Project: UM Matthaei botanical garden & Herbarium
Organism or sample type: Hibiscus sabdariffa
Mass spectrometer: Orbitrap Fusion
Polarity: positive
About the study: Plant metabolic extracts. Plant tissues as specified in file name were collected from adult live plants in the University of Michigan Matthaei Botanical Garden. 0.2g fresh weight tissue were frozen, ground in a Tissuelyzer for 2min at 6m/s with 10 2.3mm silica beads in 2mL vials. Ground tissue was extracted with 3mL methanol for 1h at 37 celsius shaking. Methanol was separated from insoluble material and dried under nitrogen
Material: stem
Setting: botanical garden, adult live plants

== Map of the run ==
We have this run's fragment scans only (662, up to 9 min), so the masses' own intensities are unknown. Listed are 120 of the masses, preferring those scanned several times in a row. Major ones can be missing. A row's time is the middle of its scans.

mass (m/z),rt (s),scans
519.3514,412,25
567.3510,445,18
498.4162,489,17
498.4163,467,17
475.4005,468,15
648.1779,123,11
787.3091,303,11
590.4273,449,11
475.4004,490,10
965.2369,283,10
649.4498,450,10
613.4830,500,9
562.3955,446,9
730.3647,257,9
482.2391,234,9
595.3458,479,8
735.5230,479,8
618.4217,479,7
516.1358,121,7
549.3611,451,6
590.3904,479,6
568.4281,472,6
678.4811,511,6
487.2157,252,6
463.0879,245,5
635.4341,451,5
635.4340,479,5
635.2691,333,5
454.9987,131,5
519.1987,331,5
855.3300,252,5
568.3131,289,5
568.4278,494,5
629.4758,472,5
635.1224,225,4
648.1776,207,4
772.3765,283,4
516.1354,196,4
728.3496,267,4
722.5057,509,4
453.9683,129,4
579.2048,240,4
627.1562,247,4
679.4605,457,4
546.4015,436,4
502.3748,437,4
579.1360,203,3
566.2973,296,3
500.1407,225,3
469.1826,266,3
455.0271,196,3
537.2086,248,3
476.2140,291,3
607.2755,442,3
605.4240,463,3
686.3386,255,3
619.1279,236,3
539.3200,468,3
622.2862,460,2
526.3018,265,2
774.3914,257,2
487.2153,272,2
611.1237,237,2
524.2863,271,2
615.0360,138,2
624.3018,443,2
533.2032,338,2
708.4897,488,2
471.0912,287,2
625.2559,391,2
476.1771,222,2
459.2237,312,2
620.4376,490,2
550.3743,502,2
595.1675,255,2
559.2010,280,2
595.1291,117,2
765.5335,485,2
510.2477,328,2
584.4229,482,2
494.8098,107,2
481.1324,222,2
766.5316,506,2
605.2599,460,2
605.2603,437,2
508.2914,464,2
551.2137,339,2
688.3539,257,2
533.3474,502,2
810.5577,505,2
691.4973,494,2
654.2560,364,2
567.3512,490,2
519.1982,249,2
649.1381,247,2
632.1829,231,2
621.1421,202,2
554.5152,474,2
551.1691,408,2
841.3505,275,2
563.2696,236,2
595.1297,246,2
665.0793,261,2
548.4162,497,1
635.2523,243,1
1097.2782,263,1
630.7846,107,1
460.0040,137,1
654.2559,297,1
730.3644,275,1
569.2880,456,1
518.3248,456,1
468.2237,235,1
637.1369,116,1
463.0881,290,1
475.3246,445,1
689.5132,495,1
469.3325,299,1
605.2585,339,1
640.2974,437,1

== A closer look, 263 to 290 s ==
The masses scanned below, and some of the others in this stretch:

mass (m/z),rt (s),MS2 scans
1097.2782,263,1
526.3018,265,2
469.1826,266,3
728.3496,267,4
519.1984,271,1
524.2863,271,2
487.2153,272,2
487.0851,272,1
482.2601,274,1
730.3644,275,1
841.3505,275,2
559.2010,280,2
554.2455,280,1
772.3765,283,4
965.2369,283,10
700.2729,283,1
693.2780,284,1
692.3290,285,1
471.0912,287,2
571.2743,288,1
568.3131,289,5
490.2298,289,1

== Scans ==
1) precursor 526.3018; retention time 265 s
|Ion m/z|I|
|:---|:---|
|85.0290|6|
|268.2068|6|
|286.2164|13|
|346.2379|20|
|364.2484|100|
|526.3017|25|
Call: C27H44NO9+; most likely C27H43NO9 as [M+H]+. No structure assigned. (p = 0.72).
Peaks: 85.0290: C4H5O2+; 268.2068: C19H26N+; 286.2164: C19H28NO+; 346.2379: C21H32NO3+; 364.2484: C21H34NO4+; 526.3017: C27H44NO9+ precursor

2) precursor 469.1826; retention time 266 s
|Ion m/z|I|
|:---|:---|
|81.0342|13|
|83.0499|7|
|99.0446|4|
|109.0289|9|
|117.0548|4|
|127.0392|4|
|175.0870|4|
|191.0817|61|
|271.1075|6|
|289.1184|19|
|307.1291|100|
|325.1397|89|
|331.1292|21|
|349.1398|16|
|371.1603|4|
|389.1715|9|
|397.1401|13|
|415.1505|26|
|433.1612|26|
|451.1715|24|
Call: Best ion formula, uncertain: C21H29N2O10+. (p = 0.85).
Peaks: 81.0342: C5H5O+; 83.0499: C5H7O+; 109.0289: C6H5O2+; 117.0548: C5H9O3+; 191.0817: C10H11N2O2+; 271.1075: C15H15N2O3+; 289.1184: C15H17N2O4+; 307.1291: C15H19N2O5+; 325.1397: C15H21N2O6+; 331.1292: C17H19N2O5+; 349.1398: C17H21N2O6+; 389.1715: C20H25N2O6+ (loss of CH4O4); 397.1401: C21H21N2O6+; 415.1505: C21H23N2O7+ (loss of 3 H2O); 433.1612: C21H25N2O8+ (loss of 2 H2O); 451.1715: C21H27N2O9+ (loss of H2O)

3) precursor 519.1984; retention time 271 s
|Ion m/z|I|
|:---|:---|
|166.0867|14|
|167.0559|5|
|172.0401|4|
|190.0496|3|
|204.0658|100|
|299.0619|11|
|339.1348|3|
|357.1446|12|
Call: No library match. Ranked ion formulas (unconfirmed): C26H35N2O5S2+ 0.12. Losses from the precursor: C6H10O5 to 357.1446.

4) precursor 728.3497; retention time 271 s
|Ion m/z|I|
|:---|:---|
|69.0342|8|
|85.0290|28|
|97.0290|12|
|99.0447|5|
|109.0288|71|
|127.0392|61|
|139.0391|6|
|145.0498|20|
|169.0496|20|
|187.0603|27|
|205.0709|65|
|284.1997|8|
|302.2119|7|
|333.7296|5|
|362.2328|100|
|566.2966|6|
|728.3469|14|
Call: Best ion formula, uncertain: C35H54NO15+. (p = 0.51).
Peaks: 69.0342: C4H5O+; 85.0290: C4H5O2+; 97.0290: C5H5O2+; 99.0447: C5H7O2+; 109.0288: C6H5O2+; 127.0392: C6H7O3+; 139.0391: C7H7O3+; 145.0498: C6H9O4+; 169.0496: C8H9O4+; 187.0603: C8H11O5+; 205.0709: C8H13O6+; 284.1997: C19H26NO+; 302.2119: C19H28NO2+; 362.2328: C21H32NO4+; 566.2966: C29H44NO10+; 728.3469: C35H54NO15+ precursor

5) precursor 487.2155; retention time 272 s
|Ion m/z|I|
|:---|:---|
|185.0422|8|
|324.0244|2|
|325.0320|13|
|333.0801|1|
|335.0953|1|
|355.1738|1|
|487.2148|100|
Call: Best ion formula, uncertain: C21H36NaO11+. A better scan would help confirm this.

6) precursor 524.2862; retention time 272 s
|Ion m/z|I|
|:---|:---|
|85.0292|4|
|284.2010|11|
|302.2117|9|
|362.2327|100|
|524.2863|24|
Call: C27H42NO9+; most likely C27H41NO9 as [M+H]+. No structure assigned. (p = 0.73).
Peaks: 284.2010: C19H26NO+; 302.2117: C19H28NO2+; 362.2327: C21H32NO4+; 524.2863: C27H42NO9+ precursor

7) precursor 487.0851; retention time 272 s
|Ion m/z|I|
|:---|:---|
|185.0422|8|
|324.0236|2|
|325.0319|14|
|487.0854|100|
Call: [M+Na]+ of C21H20O12; a weak lead is Hyperoside, O=c1c(OC2OC(CO)C(O)C(O)C2O)c(-c2ccc(O)c(O)c2)oc2cc(O)cc(O)c12 or something close to it. (p = 0.65).
Peaks: 185.0422: C6H10NaO5+; 324.0236: C15H9NaO7+•; 325.0319: C15H10NaO7+; 487.0854: C21H20NaO12+ precursor

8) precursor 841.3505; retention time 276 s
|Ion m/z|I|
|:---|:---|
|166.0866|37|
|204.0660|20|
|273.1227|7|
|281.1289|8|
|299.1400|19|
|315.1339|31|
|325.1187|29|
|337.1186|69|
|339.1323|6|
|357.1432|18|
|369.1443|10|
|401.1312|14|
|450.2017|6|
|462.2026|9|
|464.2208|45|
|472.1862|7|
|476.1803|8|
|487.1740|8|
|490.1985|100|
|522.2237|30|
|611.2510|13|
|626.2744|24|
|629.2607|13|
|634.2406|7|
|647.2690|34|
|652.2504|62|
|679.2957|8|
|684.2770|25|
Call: [M+H]+ of C41H52N4O15; a weak lead is COC(=O)C1C(=O)c2c([nH]c(Cc3[nH]c(C=O)c(C)c3CCOC3OC(CO)C(O)C(O)C3O)c2C)C1c1[nH]c(CC2NC(=O)C(C(O)CO)=C2C)c(C)c1CCC(=O)O or something close to it. (p = 0.67).
Peaks: 166.0866: C9H12NO2+; 204.0660: C11H10NO3+; 273.1227: C15H17N2O3+; 281.1289: C17H17N2O2+; 299.1400: C17H19N2O3+; 315.1339: C17H19N2O4+; 325.1187: C18H17N2O4+; 337.1186: C19H17N2O4+; 357.1432: C19H21N2O5+; 369.1443: C20H21N2O5+; 450.2017: C25H28N3O5+; 462.2026: C26H28N3O5+; 472.1862: C27H26N3O5+; 476.1803: C26H26N3O6+; 490.1985: C27H28N3O6+; 522.2237: C28H32N3O7+; 611.2510: C33H39O11+; 634.2406: C33H36N3O10+; 652.2504: C33H38N3O11+; 684.2770: C34H42N3O12+

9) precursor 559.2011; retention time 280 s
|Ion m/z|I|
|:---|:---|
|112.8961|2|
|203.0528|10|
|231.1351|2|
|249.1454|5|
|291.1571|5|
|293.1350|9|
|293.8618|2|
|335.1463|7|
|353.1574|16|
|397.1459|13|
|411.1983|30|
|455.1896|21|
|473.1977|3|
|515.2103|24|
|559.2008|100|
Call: C23H36NaO14+; most likely C23H36O14 as [M+Na]+. No structure assigned. A better scan would help confirm this. (p = 0.78).
Peaks: 203.0528: C6H12NaO6+; 231.1351: C13H20NaO2+; 249.1454: C13H22NaO3+; 291.1571: C15H24NaO4+; 293.1350: C14H22NaO5+; 335.1463: C16H24NaO6+; 353.1574: C16H26NaO7+; 397.1459: C17H26NaO9+; 411.1983: C19H32NaO8+; 473.1977: C20H34NaO11+ (loss of C3H2O3); 515.2103: C22H36NaO12+ (loss of CO2); 559.2008: C23H36NaO14+ precursor

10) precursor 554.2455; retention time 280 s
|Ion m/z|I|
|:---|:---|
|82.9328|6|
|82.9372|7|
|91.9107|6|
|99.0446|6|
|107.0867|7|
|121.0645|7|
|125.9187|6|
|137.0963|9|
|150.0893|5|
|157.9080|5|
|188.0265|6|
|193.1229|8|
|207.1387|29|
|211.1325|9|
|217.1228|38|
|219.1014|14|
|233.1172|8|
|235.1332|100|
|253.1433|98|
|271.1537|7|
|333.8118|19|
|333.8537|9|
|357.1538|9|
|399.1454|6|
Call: Elutes with scan 9, and the two masses fit one molecule, C23H36O14, as [M+Na]+ there and [M+NH4]+ here. That would make the ion C23H40NO14+.
Peaks: 99.0446: C5H7O2+; 121.0645: C8H9O+; 137.0963: C9H13O+; 193.1229: C12H17O2+; 207.1387: C13H19O2+; 211.1325: C12H19O3+; 217.1228: C14H17O2+; 219.1014: C13H15O3+; 233.1172: C14H17O3+; 235.1332: C14H19O3+; 253.1433: C14H21O4+; 271.1537: C14H23O5+; 357.1538: C17H25O8+

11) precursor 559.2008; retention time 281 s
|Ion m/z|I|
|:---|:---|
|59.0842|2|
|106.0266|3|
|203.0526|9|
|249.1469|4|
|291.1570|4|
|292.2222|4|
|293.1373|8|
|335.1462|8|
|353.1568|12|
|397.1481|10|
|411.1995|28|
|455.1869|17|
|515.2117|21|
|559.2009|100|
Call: C23H36NaO14+; most likely C23H36O14 as [M+Na]+. No structure assigned. A better scan would help confirm this. (p = 0.80).
Peaks: 203.0526: C6H12NaO6+; 249.1469: C13H22NaO3+; 291.1570: C15H24NaO4+; 335.1462: C16H24NaO6+; 353.1568: C16H26NaO7+; 397.1481: C17H26NaO9+; 411.1995: C19H32NaO8+; 455.1869: C20H32NaO10+; 515.2117: C22H36NaO12+ (loss of CO2); 559.2009: C23H36NaO14+ precursor

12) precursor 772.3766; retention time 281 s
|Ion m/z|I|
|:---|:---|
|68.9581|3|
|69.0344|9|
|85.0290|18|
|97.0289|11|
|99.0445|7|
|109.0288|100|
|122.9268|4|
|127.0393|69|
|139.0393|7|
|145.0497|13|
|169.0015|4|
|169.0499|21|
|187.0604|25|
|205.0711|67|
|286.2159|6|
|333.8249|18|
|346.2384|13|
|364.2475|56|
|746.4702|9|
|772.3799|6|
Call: C37H58NO16+; most likely C37H57NO16 as [M+H]+. No structure assigned. (p = 0.73).
Peaks: 69.0344: C4H5O+; 85.0290: C4H5O2+; 97.0289: C5H5O2+; 99.0445: C5H7O2+; 109.0288: C6H5O2+; 127.0393: C6H7O3+; 139.0393: C7H7O3+; 145.0497: C6H9O4+; 169.0499: C8H9O4+; 187.0604: C8H11O5+; 205.0711: C8H13O6+; 286.2159: C19H28NO+; 346.2384: C21H32NO3+; 364.2475: C21H34NO4+; 772.3799: C37H58NO16+ precursor

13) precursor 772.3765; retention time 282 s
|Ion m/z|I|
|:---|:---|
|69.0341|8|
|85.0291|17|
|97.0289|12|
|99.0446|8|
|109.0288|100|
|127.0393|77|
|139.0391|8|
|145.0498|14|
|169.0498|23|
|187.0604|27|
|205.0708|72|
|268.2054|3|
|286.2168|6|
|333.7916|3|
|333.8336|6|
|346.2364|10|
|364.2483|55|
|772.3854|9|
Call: Composition C37H58NO16+; not identified further. (p = 0.94).
Peaks: 69.0341: C4H5O+; 85.0291: C4H5O2+; 97.0289: C5H5O2+; 99.0446: C5H7O2+; 109.0288: C6H5O2+; 127.0393: C6H7O3+; 139.0391: C7H7O3+; 145.0498: C6H9O4+; 169.0498: C8H9O4+; 187.0604: C8H11O5+; 205.0708: C8H13O6+; 286.2168: C19H28NO+; 346.2364: C21H32NO3+; 364.2483: C21H34NO4+

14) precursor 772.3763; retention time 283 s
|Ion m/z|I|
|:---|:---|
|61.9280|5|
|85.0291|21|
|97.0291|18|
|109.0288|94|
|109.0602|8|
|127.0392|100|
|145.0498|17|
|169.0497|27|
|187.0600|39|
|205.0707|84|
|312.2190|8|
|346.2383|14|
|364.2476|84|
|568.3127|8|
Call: C37H58NO16+; most likely C37H57NO16 as [M+H]+. No structure assigned. (p = 0.73).
Peaks: 85.0291: C4H5O2+; 97.0291: C5H5O2+; 109.0288: C6H5O2+; 127.0392: C6H7O3+; 145.0498: C6H9O4+; 169.0497: C8H9O4+; 187.0600: C8H11O5+; 205.0707: C8H13O6+; 346.2383: C21H32NO3+; 364.2476: C21H34NO4+; 568.3127: C29H46NO10+

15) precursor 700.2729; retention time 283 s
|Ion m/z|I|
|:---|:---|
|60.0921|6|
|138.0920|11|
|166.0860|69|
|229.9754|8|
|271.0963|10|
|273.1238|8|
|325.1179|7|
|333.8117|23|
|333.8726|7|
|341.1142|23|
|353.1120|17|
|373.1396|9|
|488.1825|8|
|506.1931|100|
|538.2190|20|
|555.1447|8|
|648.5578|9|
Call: Best ion formula, uncertain: C34H42N3O13+. (p = 0.73).
Peaks: 138.0920: C8H12NO+; 166.0860: C9H12NO2+; 271.0963: C16H15O4+; 273.1238: C15H17N2O3+; 325.1179: C18H17N2O4+; 341.1142: C18H17N2O5+; 353.1120: C19H17N2O5+; 373.1396: C19H21N2O6+; 488.1825: C27H26N3O6+; 506.1931: C27H28N3O7+; 538.2190: C28H32N3O8+

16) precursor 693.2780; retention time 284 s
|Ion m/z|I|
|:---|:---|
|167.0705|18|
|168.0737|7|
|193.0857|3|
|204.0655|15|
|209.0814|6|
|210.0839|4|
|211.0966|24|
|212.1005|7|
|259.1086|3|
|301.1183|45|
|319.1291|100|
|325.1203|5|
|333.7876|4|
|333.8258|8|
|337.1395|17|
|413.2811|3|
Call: C35H41N4O11+; most likely C35H40N4O11 as [M+H]+. No structure assigned. (p = 0.71).
Peaks: 167.0705: C9H11O3+; 204.0655: C11H10NO3+; 211.0966: C11H15O4+; 301.1183: C16H17N2O4+; 319.1291: C16H19N2O5+; 325.1203: C18H17N2O4+; 337.1395: C16H21N2O6+
Ranked candidates for C35H40N4O11 [M+H]+: COC(=O)C1C(=O)c2c([nH]c(Cc3[nH]c(C=O)c(C)c3CCO)c2C)C1c1[nH]c(C=C2NC(=O)C(C(O)CO)=C2CO)c(C)c1CCC(=O)O (in silico), p=11%; other, p=89%

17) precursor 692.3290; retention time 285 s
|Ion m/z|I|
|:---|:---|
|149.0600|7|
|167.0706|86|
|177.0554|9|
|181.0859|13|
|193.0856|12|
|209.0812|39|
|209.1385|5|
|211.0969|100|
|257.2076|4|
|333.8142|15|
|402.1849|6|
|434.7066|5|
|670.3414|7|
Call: C35H50NO13+; most likely C35H46O13 as [M+NH4]+. No structure assigned. (p = 0.95).
Peaks: 149.0600: C9H9O2+; 167.0706: C9H11O3+; 177.0554: C10H9O3+; 181.0859: C10H13O3+; 193.0856: C11H13O3+; 209.0812: C11H13O4+; 209.1385: C9H21O5+; 211.0969: C11H15O4+

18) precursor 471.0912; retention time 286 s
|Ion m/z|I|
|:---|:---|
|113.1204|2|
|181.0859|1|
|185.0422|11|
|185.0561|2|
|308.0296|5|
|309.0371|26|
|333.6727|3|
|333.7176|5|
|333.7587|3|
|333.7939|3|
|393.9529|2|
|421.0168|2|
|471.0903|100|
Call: C21H20NaO11+; most likely C21H20O11 as [M+Na]+. No structure assigned. A better scan would help confirm this. (p = 0.91).
Peaks: 181.0859: C10H13O3+; 185.0422: C6H10NaO5+; 308.0296: C15H9NaO6+•; 309.0371: C15H10NaO6+; 471.0903: C21H20NaO11+ precursor
Ranked candidates for C21H20O11 [M+Na]+: Kaempferol-3-O-glucoside, O=c1c(OC2OC(CO)C(O)C(O)C2O)c(-c2ccc(O)cc2)oc2cc(O)cc(O)c12, p=10%; quercitrin, CC1OC(Oc2c(-c3ccc(O)c(O)c3)oc3cc(O)cc(O)c3c2=O)C(O)C(O)C1O, p=3%; other, p=87%

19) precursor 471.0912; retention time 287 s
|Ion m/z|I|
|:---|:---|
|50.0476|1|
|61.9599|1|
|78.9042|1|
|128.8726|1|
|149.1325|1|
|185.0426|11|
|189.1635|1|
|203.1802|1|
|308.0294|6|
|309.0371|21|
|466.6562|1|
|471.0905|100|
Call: [M+Na]+ of C21H20O11; probably Kaempferol-3-O-glucoside, O=c1c(OC2OC(CO)C(O)C(O)C2O)c(-c2ccc(O)cc2)oc2cc(O)cc(O)c12 or a near isomer. (p = 0.80). Likely class: Flavonoids.
Peaks: 185.0426: C6H10NaO5+; 308.0294: C15H9NaO6+•; 309.0371: C15H10NaO6+; 471.0905: C21H20NaO11+ precursor

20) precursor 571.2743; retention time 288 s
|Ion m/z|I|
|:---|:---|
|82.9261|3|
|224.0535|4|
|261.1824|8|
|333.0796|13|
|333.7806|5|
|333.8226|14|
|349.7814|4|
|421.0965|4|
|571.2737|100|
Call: Best ion formula, uncertain: C26H44NaO12+. A better scan would help confirm this.

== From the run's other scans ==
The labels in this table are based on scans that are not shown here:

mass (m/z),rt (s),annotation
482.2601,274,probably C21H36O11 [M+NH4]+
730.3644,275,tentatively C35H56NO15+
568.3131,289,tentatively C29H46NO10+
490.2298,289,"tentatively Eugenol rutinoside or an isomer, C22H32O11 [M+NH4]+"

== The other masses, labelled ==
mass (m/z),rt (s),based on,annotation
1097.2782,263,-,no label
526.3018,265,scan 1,probably C27H43NO9 [M+H]+
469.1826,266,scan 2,tentatively C21H29N2O10+
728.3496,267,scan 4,tentatively C35H54NO15+
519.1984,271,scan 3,no label
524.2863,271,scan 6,probably C27H41NO9 [M+H]+
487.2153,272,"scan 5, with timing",probably [M+Na]+ of the molecule that gives 482.2601 (C21H36O11)
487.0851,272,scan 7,"tentatively Hyperoside or an isomer, C21H20O12 [M+Na]+"
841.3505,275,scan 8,"tentatively COC(=O)C1C(=O)c2c([nH]c(Cc3[nH]c(C=O)c(C)c3CCOC3OC(CO)C(O)C(O)C3O)c2C)C1c1[nH]c(CC2NC(=O)C(C(O)CO)=C2C)c(C)c1CCC(=O)O or an isomer, C41H52N4O15 [M+H]+"
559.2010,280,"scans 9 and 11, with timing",probably [M+Na]+ of the molecule that gives 554.2455 (C23H36O14)
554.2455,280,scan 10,probably C23H36O14 [M+NH4]+
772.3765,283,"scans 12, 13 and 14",probably C37H57NO16 [M+H]+
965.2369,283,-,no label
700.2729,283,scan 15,tentatively C34H42N3O13+
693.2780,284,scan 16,probably C35H40N4O11 [M+H]+
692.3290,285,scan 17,probably C35H46O13 [M+NH4]+
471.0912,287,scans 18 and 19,"likely Kaempferol-3-O-glucoside or an isomer, C21H20O11 [M+Na]+"
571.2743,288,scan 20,tentatively C26H44NaO12+

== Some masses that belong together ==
- At 274 s, 2 masses probably come from one molecule, C21H36O11: 482.2601 [M+NH4]+ and 487.2153 [M+Na]+.
- At 280 s, 2 masses probably come from one molecule, C23H36O14: 554.2455 [M+NH4]+ and 559.2010 [M+Na]+.